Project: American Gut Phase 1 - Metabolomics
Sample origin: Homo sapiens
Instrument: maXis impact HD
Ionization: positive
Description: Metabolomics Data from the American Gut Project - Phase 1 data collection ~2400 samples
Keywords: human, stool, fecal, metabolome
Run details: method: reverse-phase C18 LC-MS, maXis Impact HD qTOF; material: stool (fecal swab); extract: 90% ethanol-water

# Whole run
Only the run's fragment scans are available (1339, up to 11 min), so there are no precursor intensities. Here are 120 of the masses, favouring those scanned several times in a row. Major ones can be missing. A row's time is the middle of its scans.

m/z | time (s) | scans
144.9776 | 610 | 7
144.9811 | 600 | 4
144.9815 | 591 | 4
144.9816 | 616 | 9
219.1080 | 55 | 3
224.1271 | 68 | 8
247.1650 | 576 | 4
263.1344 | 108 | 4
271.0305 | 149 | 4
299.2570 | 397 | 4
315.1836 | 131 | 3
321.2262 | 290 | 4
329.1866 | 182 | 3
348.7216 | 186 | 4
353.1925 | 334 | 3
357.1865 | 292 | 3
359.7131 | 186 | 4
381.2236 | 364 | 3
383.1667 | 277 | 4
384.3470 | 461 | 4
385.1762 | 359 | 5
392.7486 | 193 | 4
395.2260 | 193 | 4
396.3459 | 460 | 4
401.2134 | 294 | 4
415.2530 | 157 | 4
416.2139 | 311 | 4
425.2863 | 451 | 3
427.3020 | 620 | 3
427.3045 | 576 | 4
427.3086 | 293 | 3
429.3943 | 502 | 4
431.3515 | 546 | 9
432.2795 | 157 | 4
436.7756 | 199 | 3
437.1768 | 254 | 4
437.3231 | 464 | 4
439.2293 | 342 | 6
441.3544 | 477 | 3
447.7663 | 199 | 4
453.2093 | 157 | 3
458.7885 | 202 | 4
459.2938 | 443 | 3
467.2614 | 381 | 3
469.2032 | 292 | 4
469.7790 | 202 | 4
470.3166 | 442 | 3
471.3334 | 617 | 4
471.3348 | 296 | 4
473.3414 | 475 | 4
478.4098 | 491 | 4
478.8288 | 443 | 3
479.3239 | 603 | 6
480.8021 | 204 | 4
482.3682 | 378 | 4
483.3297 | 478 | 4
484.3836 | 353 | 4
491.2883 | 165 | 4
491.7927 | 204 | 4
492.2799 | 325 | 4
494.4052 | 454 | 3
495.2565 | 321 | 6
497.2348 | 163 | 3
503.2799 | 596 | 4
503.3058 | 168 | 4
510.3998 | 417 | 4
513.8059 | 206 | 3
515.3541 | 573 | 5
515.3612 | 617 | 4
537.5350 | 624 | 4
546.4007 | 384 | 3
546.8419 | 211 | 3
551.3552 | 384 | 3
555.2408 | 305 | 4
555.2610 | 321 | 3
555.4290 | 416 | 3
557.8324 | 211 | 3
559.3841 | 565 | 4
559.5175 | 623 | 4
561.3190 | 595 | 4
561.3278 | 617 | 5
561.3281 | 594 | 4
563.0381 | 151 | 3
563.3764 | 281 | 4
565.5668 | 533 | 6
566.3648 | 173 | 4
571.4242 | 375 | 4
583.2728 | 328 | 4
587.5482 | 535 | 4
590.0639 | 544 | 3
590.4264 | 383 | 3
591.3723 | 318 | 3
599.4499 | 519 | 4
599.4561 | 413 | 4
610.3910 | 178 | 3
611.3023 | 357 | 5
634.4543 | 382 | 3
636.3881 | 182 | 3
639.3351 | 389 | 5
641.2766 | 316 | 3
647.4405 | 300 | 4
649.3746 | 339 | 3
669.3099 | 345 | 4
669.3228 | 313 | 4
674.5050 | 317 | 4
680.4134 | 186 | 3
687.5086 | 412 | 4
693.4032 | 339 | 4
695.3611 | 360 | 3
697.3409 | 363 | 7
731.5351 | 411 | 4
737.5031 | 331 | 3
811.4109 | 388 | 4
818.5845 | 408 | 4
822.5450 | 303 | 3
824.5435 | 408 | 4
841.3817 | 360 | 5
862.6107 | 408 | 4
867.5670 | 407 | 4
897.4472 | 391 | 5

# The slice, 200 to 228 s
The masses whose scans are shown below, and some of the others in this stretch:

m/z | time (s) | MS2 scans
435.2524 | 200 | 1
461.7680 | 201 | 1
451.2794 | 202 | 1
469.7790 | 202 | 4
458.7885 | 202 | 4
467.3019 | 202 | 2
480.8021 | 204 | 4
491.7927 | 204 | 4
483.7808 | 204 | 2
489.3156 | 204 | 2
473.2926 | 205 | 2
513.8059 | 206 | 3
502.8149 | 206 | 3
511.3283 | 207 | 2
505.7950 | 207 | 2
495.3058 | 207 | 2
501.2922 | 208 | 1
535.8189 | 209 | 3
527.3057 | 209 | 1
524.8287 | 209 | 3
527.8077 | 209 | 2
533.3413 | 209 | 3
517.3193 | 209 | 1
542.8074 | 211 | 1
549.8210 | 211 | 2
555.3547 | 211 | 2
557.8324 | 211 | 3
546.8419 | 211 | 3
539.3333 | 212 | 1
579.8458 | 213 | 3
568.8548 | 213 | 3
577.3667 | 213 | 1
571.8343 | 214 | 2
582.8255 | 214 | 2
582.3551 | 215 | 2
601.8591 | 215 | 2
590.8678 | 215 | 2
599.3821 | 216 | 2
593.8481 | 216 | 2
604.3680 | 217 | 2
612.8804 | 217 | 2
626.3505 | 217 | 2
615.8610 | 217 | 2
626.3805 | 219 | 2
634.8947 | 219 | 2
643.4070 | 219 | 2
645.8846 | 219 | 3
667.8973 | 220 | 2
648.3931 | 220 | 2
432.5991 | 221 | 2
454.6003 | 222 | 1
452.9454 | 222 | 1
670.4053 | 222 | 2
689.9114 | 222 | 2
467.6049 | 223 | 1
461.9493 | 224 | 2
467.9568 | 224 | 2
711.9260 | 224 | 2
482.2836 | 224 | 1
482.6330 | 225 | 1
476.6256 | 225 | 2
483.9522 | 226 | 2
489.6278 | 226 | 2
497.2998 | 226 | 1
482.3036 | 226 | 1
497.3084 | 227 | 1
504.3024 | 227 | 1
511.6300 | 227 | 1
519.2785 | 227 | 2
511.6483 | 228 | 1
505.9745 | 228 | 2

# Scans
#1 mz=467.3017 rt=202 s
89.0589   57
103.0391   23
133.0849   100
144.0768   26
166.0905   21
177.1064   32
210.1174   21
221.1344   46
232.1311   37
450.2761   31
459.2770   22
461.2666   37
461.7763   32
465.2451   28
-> Tentative composition C26H43O7+. A better scan would help confirm this. Some main peaks are unassigned, so the spectrum may be mixed.

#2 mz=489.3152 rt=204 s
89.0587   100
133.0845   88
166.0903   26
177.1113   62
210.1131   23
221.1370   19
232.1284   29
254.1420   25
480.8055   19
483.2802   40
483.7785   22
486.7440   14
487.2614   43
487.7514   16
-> By mass alone: 89.0587 C4H9O2+. Often a marker: 89.0587 (polyethylene glycol unit); isomers are possible.

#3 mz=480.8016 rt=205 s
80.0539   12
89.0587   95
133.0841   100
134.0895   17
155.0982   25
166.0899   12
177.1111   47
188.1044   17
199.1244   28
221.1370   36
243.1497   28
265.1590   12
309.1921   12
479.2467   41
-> By mass alone: 89.0587 C4H9O2+. Often a marker: 89.0587 (polyethylene glycol unit); isomers are possible.

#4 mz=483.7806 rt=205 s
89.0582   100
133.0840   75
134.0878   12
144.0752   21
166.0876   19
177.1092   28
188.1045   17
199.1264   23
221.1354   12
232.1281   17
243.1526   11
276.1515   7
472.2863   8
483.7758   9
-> Not annotated.

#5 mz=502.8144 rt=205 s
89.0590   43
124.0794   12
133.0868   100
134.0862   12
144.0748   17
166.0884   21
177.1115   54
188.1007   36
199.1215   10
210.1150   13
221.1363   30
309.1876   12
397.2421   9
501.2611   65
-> By mass alone: 89.0590 C4H9O2+. Often a marker: 89.0590 (polyethylene glycol unit); isomers are possible.

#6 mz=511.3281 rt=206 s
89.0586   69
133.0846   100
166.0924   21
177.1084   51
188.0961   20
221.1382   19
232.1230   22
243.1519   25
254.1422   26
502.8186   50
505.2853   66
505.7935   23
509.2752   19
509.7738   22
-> Tentative composition C28H47O8+. A better scan would help confirm this. Some main peaks are unassigned, so the spectrum may be mixed.

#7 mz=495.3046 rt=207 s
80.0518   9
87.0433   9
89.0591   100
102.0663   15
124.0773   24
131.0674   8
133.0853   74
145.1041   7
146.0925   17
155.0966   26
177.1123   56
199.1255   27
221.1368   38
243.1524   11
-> By mass alone: 89.0591 C4H9O2+, 87.0433 C4H7O2+. Often a marker: 89.0591 (polyethylene glycol unit); isomers are possible.

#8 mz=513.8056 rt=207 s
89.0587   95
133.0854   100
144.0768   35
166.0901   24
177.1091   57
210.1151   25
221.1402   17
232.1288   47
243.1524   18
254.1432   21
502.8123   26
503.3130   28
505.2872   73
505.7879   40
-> By mass alone: 89.0587 C4H9O2+. Often a marker: 89.0587 (polyethylene glycol unit); isomers are possible.

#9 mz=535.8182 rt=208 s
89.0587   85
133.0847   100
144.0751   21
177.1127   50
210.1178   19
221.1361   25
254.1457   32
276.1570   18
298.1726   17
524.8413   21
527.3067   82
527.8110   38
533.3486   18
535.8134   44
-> By mass alone: 89.0587 C4H9O2+. Often a marker: 89.0587 (polyethylene glycol unit); isomers are possible.

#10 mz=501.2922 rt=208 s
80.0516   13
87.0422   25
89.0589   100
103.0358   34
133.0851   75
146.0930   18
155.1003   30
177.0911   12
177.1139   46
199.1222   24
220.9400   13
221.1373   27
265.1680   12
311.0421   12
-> Tentative composition C22H45O12+. A better scan would help confirm this.

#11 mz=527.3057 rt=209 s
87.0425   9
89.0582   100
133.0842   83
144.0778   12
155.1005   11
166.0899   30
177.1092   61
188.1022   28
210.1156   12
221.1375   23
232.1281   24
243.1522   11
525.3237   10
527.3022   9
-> Tentative composition C24H47O12+. A better scan would help confirm this. Some main peaks are unassigned, so the spectrum may be mixed.

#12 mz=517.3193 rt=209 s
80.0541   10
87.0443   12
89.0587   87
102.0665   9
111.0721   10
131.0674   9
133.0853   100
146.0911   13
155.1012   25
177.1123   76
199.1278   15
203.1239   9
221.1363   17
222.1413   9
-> Tentative composition C23H49O12+. (p = 0.54).
Possible structures for C23H48O12 [M+H]+ (probability):
- COCCOCCOCCOCCOCCOCCOCCOCCOCCOCCOCCO (0.42)
- something else (0.58)
Peak assignments:
- 133.0853: C6H13O3+
- 89.0587: C4H9O2+
- 87.0443: C4H7O2+

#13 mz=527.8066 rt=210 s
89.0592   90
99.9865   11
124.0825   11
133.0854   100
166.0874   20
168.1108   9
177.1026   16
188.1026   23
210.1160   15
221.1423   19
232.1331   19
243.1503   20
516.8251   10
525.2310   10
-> By mass alone: 89.0592 C4H9O2+. Often a marker: 89.0592 (polyethylene glycol unit); isomers are possible.

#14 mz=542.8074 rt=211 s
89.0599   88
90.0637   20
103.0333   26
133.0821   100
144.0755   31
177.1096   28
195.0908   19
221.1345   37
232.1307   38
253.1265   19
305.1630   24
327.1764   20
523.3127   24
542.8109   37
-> By mass alone: 144.0755 C5H10N3O2+, 89.0599 C4H9O2+. Often a marker: 89.0599 (polyethylene glycol unit); isomers are possible.

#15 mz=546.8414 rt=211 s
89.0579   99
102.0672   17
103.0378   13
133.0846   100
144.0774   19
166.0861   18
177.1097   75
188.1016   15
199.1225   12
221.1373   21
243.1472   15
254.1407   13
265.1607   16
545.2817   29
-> By mass alone: 103.0378 C4H7O3+.

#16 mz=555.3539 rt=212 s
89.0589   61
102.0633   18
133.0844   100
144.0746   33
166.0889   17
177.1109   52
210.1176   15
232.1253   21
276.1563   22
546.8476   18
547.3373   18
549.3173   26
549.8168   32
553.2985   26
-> Tentative composition C30H51O9+. A better scan would help confirm this. Some main peaks are unassigned, so the spectrum may be mixed.

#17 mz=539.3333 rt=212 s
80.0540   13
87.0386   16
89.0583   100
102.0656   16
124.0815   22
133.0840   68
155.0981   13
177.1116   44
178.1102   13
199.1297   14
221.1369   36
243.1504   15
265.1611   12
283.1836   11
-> By mass alone: 102.0656 C3H8N3O+.

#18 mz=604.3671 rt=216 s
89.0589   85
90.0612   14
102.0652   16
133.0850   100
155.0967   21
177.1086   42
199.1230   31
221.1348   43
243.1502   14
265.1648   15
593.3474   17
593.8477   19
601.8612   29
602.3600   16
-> Tentative composition C30H54NO11+. A better scan would help confirm this.

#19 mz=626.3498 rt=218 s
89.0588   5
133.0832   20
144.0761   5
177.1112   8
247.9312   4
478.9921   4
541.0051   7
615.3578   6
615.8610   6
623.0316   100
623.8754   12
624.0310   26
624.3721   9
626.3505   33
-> Tentative composition C30H53NNaO11+. Another ion of the same compound would help confirm this. Some main peaks are unassigned, so the spectrum may be mixed.

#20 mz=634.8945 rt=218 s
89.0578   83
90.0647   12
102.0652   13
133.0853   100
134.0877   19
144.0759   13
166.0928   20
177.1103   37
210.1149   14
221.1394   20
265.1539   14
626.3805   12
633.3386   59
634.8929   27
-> By mass alone: 144.0759 C5H10N3O2+, 102.0652 C3H8N3O+.

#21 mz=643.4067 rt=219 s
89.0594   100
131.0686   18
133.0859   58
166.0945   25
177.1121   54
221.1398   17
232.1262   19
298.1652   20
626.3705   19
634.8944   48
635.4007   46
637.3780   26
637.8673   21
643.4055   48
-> Tentative composition C34H59O11+. A better scan would help confirm this.

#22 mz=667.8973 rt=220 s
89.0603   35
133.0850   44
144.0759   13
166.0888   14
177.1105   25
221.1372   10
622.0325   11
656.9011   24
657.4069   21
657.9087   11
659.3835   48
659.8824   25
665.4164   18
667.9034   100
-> By mass alone: 144.0759 C5H10N3O2+, 89.0603 C4H9O2+. Often a marker: 89.0603 (polyethylene glycol unit); isomers are possible.

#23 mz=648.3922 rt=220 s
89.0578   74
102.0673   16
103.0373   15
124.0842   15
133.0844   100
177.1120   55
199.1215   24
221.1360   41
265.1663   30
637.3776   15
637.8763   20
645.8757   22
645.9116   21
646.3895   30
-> Tentative composition C32H58NO12+. A better scan would help confirm this.

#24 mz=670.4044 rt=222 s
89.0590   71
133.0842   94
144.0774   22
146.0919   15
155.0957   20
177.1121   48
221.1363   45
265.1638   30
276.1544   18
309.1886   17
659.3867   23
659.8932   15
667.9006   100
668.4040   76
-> Tentative composition C31H60NO14+. A better scan would help confirm this.

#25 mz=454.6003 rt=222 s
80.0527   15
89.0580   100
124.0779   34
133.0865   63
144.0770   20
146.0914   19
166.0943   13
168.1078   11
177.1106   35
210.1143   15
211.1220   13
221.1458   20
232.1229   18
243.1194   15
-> By mass alone: 146.0914 C5H12N3O2+, 133.0865 C6H13O3+. Often a marker: 133.0865 (polyethylene glycol unit); isomers are possible.

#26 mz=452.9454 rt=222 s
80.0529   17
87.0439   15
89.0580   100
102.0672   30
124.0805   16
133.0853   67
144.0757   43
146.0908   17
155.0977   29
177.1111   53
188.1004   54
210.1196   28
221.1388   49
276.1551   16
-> By mass alone: 144.0757 C5H10N3O2+, 87.0439 C4H7O2+.

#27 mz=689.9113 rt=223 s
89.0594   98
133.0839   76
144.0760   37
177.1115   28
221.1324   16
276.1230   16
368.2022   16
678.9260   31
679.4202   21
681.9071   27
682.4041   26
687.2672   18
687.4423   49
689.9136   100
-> By mass alone: 144.0760 C5H10N3O2+, 89.0594 C4H9O2+. Often a marker: 89.0594 (polyethylene glycol unit); isomers are possible.

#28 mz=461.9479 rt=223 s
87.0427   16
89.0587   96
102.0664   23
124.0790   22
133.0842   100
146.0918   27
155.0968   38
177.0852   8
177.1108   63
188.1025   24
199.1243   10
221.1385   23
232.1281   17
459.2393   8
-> By mass alone: 146.0918 C5H12N3O2+, 89.0587 C4H9O2+. Often a marker: 89.0587 (polyethylene glycol unit); isomers are possible.

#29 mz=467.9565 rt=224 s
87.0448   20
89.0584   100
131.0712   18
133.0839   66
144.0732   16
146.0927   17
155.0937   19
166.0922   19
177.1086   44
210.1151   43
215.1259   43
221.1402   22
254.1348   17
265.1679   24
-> By mass alone: 87.0448 C4H7O2+.

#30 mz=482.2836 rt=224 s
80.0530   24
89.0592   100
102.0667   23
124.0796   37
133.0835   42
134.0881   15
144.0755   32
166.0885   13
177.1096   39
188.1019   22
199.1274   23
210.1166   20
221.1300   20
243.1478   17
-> By mass alone: 144.0755 C5H10N3O2+, 89.0592 C4H9O2+. Often a marker: 89.0592 (polyethylene glycol unit); isomers are possible.

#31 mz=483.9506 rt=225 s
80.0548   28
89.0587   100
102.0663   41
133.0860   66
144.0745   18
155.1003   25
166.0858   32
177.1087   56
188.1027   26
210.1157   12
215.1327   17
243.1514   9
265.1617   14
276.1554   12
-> By mass alone: 133.0860 C6H13O3+, 89.0587 C4H9O2+. Often a marker: 133.0860 (polyethylene glycol unit), 89.0587 (polyethylene glycol unit); isomers are possible.

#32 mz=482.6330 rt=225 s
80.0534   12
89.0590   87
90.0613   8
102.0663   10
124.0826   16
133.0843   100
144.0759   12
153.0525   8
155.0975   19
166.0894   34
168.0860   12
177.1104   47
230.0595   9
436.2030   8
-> By mass alone: 144.0759 C5H10N3O2+, 89.0590 C4H9O2+. Often a marker: 89.0590 (polyethylene glycol unit); isomers are possible.

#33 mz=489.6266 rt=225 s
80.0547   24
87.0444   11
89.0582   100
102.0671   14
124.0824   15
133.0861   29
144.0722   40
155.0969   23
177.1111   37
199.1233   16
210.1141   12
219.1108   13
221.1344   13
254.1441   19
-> By mass alone: 133.0861 C6H13O3+, 87.0444 C4H7O2+. Often a marker: 133.0861 (polyethylene glycol unit); isomers are possible.

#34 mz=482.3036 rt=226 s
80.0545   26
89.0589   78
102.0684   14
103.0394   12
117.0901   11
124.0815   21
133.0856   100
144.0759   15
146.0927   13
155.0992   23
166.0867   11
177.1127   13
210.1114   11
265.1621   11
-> By mass alone: 166.0867 C9H12NO2+, 144.0759 C5H10N3O2+, 103.0394 C4H7O3+, 89.0589 C4H9O2+. Often a marker: 89.0589 (polyethylene glycol unit); isomers are possible.

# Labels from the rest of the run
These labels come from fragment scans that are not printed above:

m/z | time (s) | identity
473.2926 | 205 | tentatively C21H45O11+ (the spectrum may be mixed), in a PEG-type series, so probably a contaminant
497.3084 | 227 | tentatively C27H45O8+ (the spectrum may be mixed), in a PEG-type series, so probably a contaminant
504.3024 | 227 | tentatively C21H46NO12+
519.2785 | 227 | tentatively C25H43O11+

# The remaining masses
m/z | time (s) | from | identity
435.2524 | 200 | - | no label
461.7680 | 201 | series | likely an ethoxylated polymer, one of a series 44.026 Da apart in neutral mass
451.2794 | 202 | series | likely an ethoxylated polymer, one of a series 44.026 Da apart in neutral mass
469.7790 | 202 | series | likely an ethoxylated polymer, one of a series 44.026 Da apart in neutral mass
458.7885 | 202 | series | likely an ethoxylated polymer, one of a series 44.026 Da apart in neutral mass
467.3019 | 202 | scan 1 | tentatively C26H43O7+ (the spectrum may be mixed), in a PEG-type series, so probably a contaminant
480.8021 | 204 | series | likely an ethoxylated polymer, one of a series 44.026 Da apart in neutral mass
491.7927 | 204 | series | likely an ethoxylated polymer, one of a series 44.026 Da apart in neutral mass
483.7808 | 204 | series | likely an ethoxylated polymer, one of a series 44.026 Da apart in neutral mass
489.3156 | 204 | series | likely an ethoxylated polymer, one of a series 44.026 Da apart in neutral mass
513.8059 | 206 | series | likely an ethoxylated polymer, one of a series 44.026 Da apart in neutral mass
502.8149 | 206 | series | likely an ethoxylated polymer, one of a series 44.026 Da apart in neutral mass
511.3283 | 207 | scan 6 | tentatively C28H47O8+ (the spectrum may be mixed), in a PEG-type series, so probably a contaminant
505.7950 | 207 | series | likely an ethoxylated polymer, one of a series 44.026 Da apart in neutral mass
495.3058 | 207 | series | likely an ethoxylated polymer, one of a series 44.026 Da apart in neutral mass
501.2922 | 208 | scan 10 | tentatively C22H45O12+
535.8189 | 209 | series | likely an ethoxylated polymer, one of a series 44.026 Da apart in neutral mass
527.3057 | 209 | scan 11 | tentatively C24H47O12+ (the spectrum may be mixed), in a PEG-type series, so probably a contaminant
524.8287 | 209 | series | likely an ethoxylated polymer, one of a series 44.026 Da apart in neutral mass
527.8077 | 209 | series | likely an ethoxylated polymer, one of a series 44.026 Da apart in neutral mass
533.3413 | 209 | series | likely an ethoxylated polymer, one of a series 44.026 Da apart in neutral mass
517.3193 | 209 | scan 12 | tentatively C23H49O12+, in a PEG-type series, so probably a contaminant
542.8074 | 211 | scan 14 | no label
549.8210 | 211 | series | likely an ethoxylated polymer, one of a series 44.026 Da apart in neutral mass
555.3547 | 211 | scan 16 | tentatively C30H51O9+ (the spectrum may be mixed), in a PEG-type series, so probably a contaminant
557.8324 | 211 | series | likely an ethoxylated polymer, one of a series 44.026 Da apart in neutral mass
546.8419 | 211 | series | likely an ethoxylated polymer, one of a series 44.026 Da apart in neutral mass
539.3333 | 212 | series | likely an ethoxylated polymer, one of a series 44.026 Da apart in neutral mass
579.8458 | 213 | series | likely an ethoxylated polymer, one of a series 44.026 Da apart in neutral mass
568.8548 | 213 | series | likely an ethoxylated polymer, one of a series 44.026 Da apart in neutral mass
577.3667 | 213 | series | likely an ethoxylated polymer, one of a series 44.026 Da apart in neutral mass
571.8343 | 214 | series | likely an ethoxylated polymer, one of a series 44.026 Da apart in neutral mass
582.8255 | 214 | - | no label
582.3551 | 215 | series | likely an ethoxylated polymer, one of a series 44.026 Da apart in neutral mass
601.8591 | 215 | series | likely an ethoxylated polymer, one of a series 44.026 Da apart in neutral mass
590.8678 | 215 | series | likely an ethoxylated polymer, one of a series 44.026 Da apart in neutral mass
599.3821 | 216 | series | likely an ethoxylated polymer, one of a series 44.026 Da apart in neutral mass
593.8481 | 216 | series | likely an ethoxylated polymer, one of a series 44.026 Da apart in neutral mass
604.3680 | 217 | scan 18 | tentatively C30H54NO11+, in a PEG-type series, so probably a contaminant
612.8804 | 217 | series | likely an ethoxylated polymer, one of a series 44.026 Da apart in neutral mass
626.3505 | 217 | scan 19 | tentatively C30H53NNaO11+ (the spectrum may be mixed)
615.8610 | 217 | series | likely an ethoxylated polymer, one of a series 44.026 Da apart in neutral mass
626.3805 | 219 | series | likely an ethoxylated polymer, one of a series 44.026 Da apart in neutral mass
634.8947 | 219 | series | likely an ethoxylated polymer, one of a series 44.026 Da apart in neutral mass
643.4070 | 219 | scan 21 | tentatively C34H59O11+, in a PEG-type series, so probably a contaminant
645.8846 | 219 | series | likely an ethoxylated polymer, one of a series 44.026 Da apart in neutral mass
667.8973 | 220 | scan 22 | no label
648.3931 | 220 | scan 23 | tentatively C32H58NO12+, in a PEG-type series, so probably a contaminant
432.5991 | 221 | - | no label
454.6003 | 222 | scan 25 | no label
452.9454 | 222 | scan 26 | no label
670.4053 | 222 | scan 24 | tentatively C31H60NO14+, in a PEG-type series, so probably a contaminant
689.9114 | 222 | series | likely an ethoxylated polymer, one of a series 44.026 Da apart in neutral mass
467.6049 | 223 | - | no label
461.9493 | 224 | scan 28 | no label
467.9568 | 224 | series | likely an ethoxylated polymer, one of a series 44.026 Da apart in neutral mass
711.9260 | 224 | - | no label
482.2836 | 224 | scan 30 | no label
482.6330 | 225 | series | likely an ethoxylated polymer, one of a series 44.026 Da apart in neutral mass
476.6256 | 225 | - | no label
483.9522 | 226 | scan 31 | no label
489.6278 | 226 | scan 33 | no label
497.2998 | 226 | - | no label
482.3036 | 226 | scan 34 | no label
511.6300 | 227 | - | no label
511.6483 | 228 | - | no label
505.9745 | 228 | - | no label